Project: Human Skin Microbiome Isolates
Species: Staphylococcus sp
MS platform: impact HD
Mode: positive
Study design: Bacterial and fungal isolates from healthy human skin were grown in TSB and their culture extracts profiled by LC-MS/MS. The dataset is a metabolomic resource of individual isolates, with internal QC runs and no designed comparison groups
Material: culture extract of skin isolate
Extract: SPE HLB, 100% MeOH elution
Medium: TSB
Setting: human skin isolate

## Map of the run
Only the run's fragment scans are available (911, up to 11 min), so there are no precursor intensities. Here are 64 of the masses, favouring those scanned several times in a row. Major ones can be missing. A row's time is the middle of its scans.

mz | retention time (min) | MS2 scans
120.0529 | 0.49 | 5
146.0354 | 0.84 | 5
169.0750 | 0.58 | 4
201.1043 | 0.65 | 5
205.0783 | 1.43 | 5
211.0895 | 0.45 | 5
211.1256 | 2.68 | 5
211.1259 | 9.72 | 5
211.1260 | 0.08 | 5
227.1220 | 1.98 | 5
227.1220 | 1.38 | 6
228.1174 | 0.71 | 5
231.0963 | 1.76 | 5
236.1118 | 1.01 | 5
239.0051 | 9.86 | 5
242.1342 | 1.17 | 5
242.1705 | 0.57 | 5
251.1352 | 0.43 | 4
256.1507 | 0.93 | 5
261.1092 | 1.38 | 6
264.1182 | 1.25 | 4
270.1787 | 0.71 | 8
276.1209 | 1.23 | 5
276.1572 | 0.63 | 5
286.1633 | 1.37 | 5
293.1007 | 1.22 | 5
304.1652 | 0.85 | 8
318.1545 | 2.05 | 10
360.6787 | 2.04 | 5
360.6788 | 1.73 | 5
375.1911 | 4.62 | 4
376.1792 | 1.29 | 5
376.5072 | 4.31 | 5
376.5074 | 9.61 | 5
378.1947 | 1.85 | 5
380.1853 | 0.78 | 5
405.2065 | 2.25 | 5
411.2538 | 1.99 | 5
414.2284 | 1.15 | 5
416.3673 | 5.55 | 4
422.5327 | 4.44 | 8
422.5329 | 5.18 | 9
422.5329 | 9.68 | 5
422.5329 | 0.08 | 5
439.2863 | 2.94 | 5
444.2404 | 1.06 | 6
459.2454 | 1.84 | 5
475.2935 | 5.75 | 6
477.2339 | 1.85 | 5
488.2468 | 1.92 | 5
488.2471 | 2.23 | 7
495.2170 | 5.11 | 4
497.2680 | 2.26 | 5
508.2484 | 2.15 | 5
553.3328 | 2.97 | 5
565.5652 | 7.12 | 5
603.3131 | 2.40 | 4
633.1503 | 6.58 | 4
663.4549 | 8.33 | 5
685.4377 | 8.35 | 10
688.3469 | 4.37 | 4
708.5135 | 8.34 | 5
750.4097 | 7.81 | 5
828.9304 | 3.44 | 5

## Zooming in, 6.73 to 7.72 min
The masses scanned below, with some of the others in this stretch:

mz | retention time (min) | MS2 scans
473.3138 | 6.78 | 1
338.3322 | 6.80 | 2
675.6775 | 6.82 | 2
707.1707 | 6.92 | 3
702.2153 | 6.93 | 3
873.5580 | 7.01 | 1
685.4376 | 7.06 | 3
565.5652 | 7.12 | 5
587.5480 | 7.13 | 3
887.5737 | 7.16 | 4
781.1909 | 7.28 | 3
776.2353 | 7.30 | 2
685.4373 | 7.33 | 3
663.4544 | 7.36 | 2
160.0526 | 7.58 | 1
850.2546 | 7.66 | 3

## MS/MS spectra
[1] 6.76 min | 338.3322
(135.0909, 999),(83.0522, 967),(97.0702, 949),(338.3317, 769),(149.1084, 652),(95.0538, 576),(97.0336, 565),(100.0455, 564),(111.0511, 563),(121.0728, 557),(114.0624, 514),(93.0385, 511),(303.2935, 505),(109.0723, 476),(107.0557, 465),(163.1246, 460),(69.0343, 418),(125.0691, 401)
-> Losses from the precursor: H2O + NH3 to 303.2935. No confident formula. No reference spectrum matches.

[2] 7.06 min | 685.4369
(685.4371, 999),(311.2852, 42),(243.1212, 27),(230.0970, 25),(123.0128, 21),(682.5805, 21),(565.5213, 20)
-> Tentative composition C37H67O7P2+. A better scan would help confirm this.

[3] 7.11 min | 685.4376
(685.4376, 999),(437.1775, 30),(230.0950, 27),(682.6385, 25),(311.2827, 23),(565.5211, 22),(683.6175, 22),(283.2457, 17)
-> Tentative composition C37H67O7P2+. A better scan would help confirm this.

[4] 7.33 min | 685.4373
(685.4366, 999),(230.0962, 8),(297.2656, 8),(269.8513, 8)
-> Tentative composition C37H67O7P2+. A better scan would help confirm this.

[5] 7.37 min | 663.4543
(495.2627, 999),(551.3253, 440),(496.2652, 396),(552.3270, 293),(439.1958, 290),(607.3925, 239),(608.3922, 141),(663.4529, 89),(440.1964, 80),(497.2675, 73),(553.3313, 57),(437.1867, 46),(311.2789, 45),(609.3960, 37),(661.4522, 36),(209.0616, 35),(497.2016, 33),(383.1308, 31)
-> Composition C42H64O4P+; not identified further. A better scan would help confirm this.

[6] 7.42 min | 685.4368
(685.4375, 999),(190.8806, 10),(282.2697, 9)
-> Composition C42H63NaO4P+; not identified further. Another ion of the same compound would help confirm this.

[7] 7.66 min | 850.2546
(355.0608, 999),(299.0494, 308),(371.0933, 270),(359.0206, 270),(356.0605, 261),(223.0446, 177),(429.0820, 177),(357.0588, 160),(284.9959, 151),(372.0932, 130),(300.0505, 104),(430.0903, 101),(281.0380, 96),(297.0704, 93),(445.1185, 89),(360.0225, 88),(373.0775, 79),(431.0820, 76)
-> Tentative composition C42H44NO18+. Another ion of the same compound would help confirm this. Confidence 0.73.
Annotated peaks: m/z 223.0446 C7H11O8+; m/z 284.9959 C6H7NO12+•; m/z 356.0605 C14H14NO10+; m/z 372.0932 C15H18NO10+; m/z 373.0775 C15H17O11+; m/z 429.0820 C21H17O10+; m/z 430.0903 C21H18O10+•; m/z 431.0820 C17H19O13+; m/z 445.1185 C15H25O15+

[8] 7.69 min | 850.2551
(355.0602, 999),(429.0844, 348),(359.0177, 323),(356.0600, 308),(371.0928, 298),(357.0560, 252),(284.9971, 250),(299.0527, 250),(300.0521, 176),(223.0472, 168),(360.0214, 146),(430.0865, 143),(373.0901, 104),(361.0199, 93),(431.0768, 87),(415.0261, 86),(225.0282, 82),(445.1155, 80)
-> Tentative composition C42H44NO18+. Another ion of the same compound would help confirm this. Confidence 0.70.
Annotated peaks: m/z 223.0472 C10H9NO5+•; m/z 284.9971 C6H7NO12+•; m/z 356.0600 C14H14NO10+; m/z 429.0844 C24H15NO7+•; m/z 431.0768 C24H15O8+

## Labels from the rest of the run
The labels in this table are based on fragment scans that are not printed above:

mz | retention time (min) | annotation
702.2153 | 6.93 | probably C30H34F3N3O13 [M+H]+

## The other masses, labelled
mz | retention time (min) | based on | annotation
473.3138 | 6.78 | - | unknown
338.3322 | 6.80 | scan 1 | unknown
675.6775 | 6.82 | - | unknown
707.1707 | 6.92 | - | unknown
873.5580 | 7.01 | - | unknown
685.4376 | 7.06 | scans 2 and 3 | tentatively C37H67O7P2+
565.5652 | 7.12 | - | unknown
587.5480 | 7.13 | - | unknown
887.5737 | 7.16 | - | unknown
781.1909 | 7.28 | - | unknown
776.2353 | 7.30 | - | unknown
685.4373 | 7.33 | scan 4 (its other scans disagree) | tentatively C37H67O7P2+
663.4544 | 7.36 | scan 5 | probably C42H64O4P+
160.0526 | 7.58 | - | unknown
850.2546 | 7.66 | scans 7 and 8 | tentatively C42H44NO18+